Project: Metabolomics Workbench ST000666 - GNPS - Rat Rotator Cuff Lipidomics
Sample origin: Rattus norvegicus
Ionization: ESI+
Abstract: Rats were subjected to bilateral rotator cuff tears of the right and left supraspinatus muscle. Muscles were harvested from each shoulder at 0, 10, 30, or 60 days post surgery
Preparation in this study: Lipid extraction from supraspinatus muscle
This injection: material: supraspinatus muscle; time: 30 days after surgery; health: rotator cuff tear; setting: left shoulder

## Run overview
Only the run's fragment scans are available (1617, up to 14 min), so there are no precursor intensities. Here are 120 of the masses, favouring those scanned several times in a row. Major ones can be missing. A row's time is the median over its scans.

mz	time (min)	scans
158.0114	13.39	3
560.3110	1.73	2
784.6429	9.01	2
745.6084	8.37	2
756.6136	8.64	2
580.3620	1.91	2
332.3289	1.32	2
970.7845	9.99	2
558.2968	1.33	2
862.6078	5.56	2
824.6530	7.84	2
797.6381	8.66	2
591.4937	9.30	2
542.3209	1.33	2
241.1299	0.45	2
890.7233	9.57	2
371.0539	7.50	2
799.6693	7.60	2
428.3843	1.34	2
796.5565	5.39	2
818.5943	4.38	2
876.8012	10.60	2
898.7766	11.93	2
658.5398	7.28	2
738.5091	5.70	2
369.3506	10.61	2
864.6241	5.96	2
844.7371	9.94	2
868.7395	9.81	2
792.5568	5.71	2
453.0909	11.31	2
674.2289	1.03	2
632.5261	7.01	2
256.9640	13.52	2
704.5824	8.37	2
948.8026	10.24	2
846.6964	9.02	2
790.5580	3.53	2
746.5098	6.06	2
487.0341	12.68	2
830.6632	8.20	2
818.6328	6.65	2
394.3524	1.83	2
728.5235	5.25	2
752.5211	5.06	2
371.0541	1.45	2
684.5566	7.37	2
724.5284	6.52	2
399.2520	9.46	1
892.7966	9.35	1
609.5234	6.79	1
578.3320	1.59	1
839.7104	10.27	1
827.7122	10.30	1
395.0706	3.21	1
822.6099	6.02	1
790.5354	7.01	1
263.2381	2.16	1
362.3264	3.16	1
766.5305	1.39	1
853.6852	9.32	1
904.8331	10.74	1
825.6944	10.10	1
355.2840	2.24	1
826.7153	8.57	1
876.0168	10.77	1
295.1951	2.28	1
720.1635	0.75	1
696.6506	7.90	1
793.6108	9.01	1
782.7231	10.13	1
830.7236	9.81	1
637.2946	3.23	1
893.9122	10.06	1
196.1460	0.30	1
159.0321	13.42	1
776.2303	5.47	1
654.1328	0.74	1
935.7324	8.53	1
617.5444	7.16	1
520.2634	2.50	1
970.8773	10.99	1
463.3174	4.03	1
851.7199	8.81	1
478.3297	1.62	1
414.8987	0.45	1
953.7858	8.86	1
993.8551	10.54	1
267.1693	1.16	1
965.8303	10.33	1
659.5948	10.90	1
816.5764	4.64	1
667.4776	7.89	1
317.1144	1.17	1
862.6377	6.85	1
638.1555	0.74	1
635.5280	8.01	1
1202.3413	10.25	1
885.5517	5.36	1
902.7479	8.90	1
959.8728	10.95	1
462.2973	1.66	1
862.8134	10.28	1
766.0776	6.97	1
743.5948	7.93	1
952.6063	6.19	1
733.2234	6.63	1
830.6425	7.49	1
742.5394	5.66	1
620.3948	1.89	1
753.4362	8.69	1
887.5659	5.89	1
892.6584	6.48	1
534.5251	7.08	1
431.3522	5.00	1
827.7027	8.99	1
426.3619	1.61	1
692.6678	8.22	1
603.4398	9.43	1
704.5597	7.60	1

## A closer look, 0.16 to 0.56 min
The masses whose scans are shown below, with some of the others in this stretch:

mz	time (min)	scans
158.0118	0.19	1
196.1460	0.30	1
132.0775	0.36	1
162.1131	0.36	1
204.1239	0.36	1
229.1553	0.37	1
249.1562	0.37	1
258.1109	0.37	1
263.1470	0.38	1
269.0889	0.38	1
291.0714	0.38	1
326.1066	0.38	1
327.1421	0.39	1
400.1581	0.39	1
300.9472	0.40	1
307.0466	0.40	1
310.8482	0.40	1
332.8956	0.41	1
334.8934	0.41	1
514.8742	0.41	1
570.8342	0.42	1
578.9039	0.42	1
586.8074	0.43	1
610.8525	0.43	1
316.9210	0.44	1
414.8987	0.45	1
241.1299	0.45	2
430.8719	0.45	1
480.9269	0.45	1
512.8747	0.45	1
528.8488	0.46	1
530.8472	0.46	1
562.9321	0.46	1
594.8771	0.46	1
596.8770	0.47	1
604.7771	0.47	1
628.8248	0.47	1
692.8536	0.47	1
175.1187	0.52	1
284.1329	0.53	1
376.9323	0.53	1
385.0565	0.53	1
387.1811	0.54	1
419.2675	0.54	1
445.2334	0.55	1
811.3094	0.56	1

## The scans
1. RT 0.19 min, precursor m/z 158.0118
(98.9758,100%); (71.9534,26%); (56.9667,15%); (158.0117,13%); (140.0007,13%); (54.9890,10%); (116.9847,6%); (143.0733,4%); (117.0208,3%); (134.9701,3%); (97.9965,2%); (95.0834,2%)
Likely inorganic or metal-containing ion. Estimated probability 0.80.

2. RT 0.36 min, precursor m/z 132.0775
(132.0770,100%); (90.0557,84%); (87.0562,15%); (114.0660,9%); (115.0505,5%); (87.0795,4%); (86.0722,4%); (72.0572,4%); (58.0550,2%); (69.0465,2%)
Ion formula probably C4H10N3O2+. This scan alone may not settle the call. Estimated probability 0.61.
Peaks: 86.0722 C3H8N3+ loss of CH2O2; 87.0562 C3H7N2O+ loss of CH3NO; 90.0557 C3H8NO2+ loss of CH2N2; 114.0660 C4H8N3O+ loss of H2O; 115.0505 C4H7N2O2+ loss of NH3; 132.0770 C4H10N3O2+ (precursor)
Possible structures for C4H9N3O2 [M+H]+ (probability): Creatine, CN(CC(=O)O)C(=N)N (0.46); something else (0.54)

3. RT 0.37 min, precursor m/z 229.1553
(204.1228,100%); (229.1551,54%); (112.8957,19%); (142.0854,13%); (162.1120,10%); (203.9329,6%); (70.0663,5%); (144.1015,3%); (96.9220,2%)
The ion is C11H21N2O3+. This scan alone may not settle the call. Some main peaks are unassigned, so the spectrum may be mixed.

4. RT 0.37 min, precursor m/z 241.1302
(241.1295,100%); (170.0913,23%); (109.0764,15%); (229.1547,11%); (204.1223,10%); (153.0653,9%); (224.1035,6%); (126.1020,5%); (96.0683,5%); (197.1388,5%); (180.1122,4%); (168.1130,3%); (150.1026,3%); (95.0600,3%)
Likely Anserine, Cn1cncc1CC(NC(=O)CCN)C(=O)O (C10H16N4O3, [M+H]+). Estimated probability 0.85. Class: Peptidomimetics.
Peaks: 95.0600 C5H7N2+ (piece *Cc1cncn1C); 109.0764 C6H9N2+; 126.1020 C6H12N3+; 150.1026 C8H12N3+ loss of C2H5NO3; 153.0653 C7H9N2O2+ (piece *C(Cc1cncn1C)C(=O)O); 168.1130 C8H14N3O+ loss of C2H3NO2; 180.1122 C9H14N3O+ loss of CH3NO2; 197.1388 C9H17N4O+ loss of CO2; 224.1035 C10H14N3O3+ loss of NH3; 241.1295 C10H17N4O3+ (precursor)
Possible structures for C10H16N4O3 [M+H]+ (probability): Anserine, Cn1cncc1CC(NC(=O)CCN)C(=O)O (0.85); something else (0.15)

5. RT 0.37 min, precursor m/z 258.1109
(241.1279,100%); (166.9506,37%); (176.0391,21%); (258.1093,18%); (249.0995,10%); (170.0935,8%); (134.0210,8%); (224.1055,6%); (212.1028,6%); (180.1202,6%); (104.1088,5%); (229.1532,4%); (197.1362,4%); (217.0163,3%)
The ion is C8H21NO6P+. This scan alone may not settle the call. Some main peaks are unassigned, so the spectrum may be mixed.

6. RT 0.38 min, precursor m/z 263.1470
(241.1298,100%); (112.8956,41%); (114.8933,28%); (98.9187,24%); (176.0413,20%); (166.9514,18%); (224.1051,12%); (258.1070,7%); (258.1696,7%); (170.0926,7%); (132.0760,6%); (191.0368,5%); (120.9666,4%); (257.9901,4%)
The ion is C8H19N6O4+. This scan alone may not settle the call. Some main peaks are unassigned, so the spectrum may be mixed.

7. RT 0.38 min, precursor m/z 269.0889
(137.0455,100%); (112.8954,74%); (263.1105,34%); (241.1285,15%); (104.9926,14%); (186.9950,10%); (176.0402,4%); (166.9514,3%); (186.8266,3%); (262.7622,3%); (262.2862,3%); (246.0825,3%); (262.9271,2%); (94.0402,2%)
Likely Inosine, O=c1nc[nH]c2c1ncn2C1OC(CO)C(O)C1O (C10H12N4O5, [M+H]+). Some main peaks are unassigned, so the spectrum may be mixed.

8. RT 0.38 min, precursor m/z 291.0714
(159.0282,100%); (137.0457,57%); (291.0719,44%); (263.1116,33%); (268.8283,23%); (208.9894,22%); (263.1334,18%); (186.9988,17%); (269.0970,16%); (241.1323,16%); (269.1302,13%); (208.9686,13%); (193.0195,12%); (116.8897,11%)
Elutes with scan 7, and the two masses fit one molecule, C10H12N4O5, as [M+H]+ there and [M+Na]+ here. The ion is then C10H12N4NaO5+.

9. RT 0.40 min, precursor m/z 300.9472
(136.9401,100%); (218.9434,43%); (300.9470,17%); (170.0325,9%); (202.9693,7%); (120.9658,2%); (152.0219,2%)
Likely inorganic or metal-containing ion. Estimated probability 0.80.

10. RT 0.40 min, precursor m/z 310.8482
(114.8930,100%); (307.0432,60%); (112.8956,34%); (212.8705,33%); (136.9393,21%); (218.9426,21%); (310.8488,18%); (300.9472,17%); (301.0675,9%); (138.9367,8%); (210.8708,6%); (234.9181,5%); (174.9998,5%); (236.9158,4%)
Likely inorganic or metal-containing ion. Estimated probability 0.80.

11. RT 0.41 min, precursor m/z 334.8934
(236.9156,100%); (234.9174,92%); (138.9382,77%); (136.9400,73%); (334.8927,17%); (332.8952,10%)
Likely inorganic or metal-containing ion. Estimated probability 0.80.

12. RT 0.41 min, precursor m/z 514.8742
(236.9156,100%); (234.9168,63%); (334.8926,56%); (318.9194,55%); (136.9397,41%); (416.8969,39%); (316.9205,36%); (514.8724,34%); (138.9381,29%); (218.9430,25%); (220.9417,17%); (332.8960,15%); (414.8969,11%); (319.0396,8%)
Likely inorganic or metal-containing ion. Estimated probability 0.80.

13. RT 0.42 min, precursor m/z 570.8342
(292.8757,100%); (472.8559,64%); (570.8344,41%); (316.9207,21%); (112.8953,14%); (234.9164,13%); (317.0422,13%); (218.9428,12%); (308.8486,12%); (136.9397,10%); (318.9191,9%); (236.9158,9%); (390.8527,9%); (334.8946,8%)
Likely inorganic or metal-containing ion. Estimated probability 0.80.

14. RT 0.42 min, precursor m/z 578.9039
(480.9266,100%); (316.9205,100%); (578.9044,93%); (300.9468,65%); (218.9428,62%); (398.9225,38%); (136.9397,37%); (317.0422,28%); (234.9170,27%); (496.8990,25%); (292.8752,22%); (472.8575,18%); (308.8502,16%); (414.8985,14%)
Likely inorganic or metal-containing ion. Estimated probability 0.80.

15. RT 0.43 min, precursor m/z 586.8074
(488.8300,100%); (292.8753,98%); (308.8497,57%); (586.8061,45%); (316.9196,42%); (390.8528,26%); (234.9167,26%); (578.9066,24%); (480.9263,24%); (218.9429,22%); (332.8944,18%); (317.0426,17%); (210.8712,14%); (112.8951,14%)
Likely inorganic or metal-containing ion. Estimated probability 0.80.

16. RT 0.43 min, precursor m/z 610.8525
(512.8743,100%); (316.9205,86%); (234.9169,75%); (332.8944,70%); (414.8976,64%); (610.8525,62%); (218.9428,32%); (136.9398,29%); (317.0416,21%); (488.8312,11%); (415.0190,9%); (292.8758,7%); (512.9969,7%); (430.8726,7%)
Likely inorganic or metal-containing ion. Estimated probability 0.80.

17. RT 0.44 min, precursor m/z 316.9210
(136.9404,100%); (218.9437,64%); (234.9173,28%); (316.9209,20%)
Probably not a sample metabolite as such: salt cluster ion, C4H9O8PNaK2+. Estimated probability 0.97.

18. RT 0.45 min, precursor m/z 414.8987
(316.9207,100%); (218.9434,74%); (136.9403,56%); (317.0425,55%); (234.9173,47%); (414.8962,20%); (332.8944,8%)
Likely inorganic or metal-containing ion. Estimated probability 0.80.

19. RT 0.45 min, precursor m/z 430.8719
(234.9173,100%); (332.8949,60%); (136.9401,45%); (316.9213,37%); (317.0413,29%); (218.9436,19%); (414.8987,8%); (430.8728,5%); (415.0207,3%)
Likely inorganic or metal-containing ion. Estimated probability 0.80.

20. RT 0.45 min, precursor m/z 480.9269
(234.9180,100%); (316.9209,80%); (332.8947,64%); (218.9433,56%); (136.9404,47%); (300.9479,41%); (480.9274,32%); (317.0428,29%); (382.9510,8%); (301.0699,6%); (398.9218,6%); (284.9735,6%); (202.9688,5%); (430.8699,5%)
Likely inorganic or metal-containing ion. Estimated probability 0.80.

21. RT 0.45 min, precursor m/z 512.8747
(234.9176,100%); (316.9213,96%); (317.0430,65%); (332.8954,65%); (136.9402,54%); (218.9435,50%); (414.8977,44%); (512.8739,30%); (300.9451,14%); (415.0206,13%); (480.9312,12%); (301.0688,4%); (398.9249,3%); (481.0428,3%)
Likely inorganic or metal-containing ion. Estimated probability 0.80.

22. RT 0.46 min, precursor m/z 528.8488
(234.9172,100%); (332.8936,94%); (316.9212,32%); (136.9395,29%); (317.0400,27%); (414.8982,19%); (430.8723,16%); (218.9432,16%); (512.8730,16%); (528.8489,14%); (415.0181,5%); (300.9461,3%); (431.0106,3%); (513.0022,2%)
Likely inorganic or metal-containing ion. Estimated probability 0.80.

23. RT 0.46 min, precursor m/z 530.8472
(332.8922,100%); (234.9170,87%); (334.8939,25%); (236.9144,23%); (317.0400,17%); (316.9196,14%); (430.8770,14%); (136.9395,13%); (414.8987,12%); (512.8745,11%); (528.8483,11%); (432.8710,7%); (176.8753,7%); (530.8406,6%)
Likely inorganic or metal-containing ion. Estimated probability 0.80.

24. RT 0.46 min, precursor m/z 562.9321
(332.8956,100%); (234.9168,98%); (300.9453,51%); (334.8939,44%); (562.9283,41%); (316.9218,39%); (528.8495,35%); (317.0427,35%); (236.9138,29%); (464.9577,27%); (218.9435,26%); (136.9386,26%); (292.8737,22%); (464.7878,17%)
Likely inorganic or metal-containing ion. Estimated probability 0.80.

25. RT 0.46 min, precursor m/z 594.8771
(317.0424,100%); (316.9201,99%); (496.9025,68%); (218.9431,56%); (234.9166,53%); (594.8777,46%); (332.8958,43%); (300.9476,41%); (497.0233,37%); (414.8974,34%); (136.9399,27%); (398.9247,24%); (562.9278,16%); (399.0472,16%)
Likely inorganic or metal-containing ion. Estimated probability 0.80.

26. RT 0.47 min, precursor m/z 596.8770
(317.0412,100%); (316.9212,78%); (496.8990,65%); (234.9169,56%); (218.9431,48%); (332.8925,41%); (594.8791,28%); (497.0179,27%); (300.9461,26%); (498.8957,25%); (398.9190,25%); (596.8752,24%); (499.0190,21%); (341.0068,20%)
Likely inorganic or metal-containing ion. Estimated probability 0.80.

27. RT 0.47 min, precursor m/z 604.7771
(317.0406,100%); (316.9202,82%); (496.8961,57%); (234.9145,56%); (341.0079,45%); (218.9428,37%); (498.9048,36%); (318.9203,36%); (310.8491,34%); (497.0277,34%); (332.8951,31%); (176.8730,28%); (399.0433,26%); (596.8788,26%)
Likely inorganic or metal-containing ion. Estimated probability 0.65.

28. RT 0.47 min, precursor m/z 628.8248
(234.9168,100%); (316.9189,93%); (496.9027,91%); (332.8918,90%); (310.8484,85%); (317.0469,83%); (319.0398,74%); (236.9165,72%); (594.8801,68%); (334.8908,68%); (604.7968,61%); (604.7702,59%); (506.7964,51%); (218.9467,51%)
Likely inorganic or metal-containing ion. Estimated probability 0.65.

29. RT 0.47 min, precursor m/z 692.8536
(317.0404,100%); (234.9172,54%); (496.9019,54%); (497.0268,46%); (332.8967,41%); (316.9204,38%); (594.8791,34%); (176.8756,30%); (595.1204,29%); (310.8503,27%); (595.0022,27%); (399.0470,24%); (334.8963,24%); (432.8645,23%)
Likely inorganic or metal-containing ion. Estimated probability 0.65.

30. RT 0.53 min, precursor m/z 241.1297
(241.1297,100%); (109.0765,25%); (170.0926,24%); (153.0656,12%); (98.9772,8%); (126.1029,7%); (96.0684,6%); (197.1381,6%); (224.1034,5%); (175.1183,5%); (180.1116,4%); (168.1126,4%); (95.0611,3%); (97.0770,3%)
Anserine, C10H16N4O3, [M+H]+, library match (level 2). SMILES Cn1cncc1CC(N=C(O)CCN)C(=O)O. Compound class: Organic acids and derivatives > Peptidomimetics.
Peaks: 95.0611 C5H7N2+ (piece *Cc1cncn1C); 97.0770 C5H9N2+ (piece *Cc1cncn1C); 109.0765 C6H9N2+; 126.1029 C6H12N3+; 153.0656 C7H9N2O2+ (piece *C(Cc1cncn1C)C(=O)O); 168.1126 C8H14N3O+ loss of C2H3NO2; 170.0926 C7H12N3O2+ loss of C3H5NO; 224.1034 C10H14N3O3+ loss of NH3; 241.1297 C10H17N4O3+ (precursor)

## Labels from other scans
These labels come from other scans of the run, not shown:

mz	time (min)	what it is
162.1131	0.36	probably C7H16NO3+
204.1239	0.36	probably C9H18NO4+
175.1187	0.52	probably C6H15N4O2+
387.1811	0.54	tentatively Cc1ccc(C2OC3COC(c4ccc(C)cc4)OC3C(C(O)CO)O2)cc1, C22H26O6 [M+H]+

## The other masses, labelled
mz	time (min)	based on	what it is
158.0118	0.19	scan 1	probably an inorganic or metal-containing ion
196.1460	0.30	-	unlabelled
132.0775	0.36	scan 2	tentatively C4H10N3O2+
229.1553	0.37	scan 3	probably C11H21N2O3+ (the spectrum may be mixed)
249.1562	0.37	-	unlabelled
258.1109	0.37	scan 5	probably C8H21NO6P+ (the spectrum may be mixed)
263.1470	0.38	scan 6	probably C8H19N6O4+ (the spectrum may be mixed)
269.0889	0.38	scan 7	likely Inosine, C10H12N4O5 [M+H]+ (the spectrum may be mixed)
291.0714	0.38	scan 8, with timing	probably [M+Na]+ of the molecule that gives 269.0889 (likely Inosine)
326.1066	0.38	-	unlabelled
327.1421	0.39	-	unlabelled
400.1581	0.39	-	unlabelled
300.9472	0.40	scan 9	probably an inorganic or metal-containing ion
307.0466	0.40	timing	probably [M+K]+ of the molecule that gives 269.0889 (likely Inosine)
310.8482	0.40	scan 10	probably an inorganic or metal-containing ion
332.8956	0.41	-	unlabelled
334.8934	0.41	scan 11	probably an inorganic or metal-containing ion
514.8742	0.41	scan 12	probably an inorganic or metal-containing ion
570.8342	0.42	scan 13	probably an inorganic or metal-containing ion
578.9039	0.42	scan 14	probably an inorganic or metal-containing ion
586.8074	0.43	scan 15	probably an inorganic or metal-containing ion
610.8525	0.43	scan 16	probably an inorganic or metal-containing ion
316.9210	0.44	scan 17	probably a salt cluster ion
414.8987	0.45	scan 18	probably an inorganic or metal-containing ion
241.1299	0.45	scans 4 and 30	likely Anserine, C10H16N4O3 [M+H]+
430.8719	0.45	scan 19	probably an inorganic or metal-containing ion
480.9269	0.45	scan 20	probably an inorganic or metal-containing ion
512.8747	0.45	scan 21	probably an inorganic or metal-containing ion
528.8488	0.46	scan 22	probably an inorganic or metal-containing ion
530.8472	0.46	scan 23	probably an inorganic or metal-containing ion
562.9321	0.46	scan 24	probably an inorganic or metal-containing ion
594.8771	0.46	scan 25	probably an inorganic or metal-containing ion
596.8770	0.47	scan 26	probably an inorganic or metal-containing ion
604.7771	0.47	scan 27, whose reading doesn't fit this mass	unlabelled
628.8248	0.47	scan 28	probably an inorganic or metal-containing ion
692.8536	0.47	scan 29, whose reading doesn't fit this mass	unlabelled
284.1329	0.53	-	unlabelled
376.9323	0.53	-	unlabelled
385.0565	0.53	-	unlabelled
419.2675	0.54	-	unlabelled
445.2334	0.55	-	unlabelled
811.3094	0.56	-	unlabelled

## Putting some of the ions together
- At 0.38 min, 3 masses probably come from one molecule, likely Inosine (C10H12N4O5): 269.0889 [M+H]+, 291.0714 [M+Na]+ and 307.0466 [M+K]+.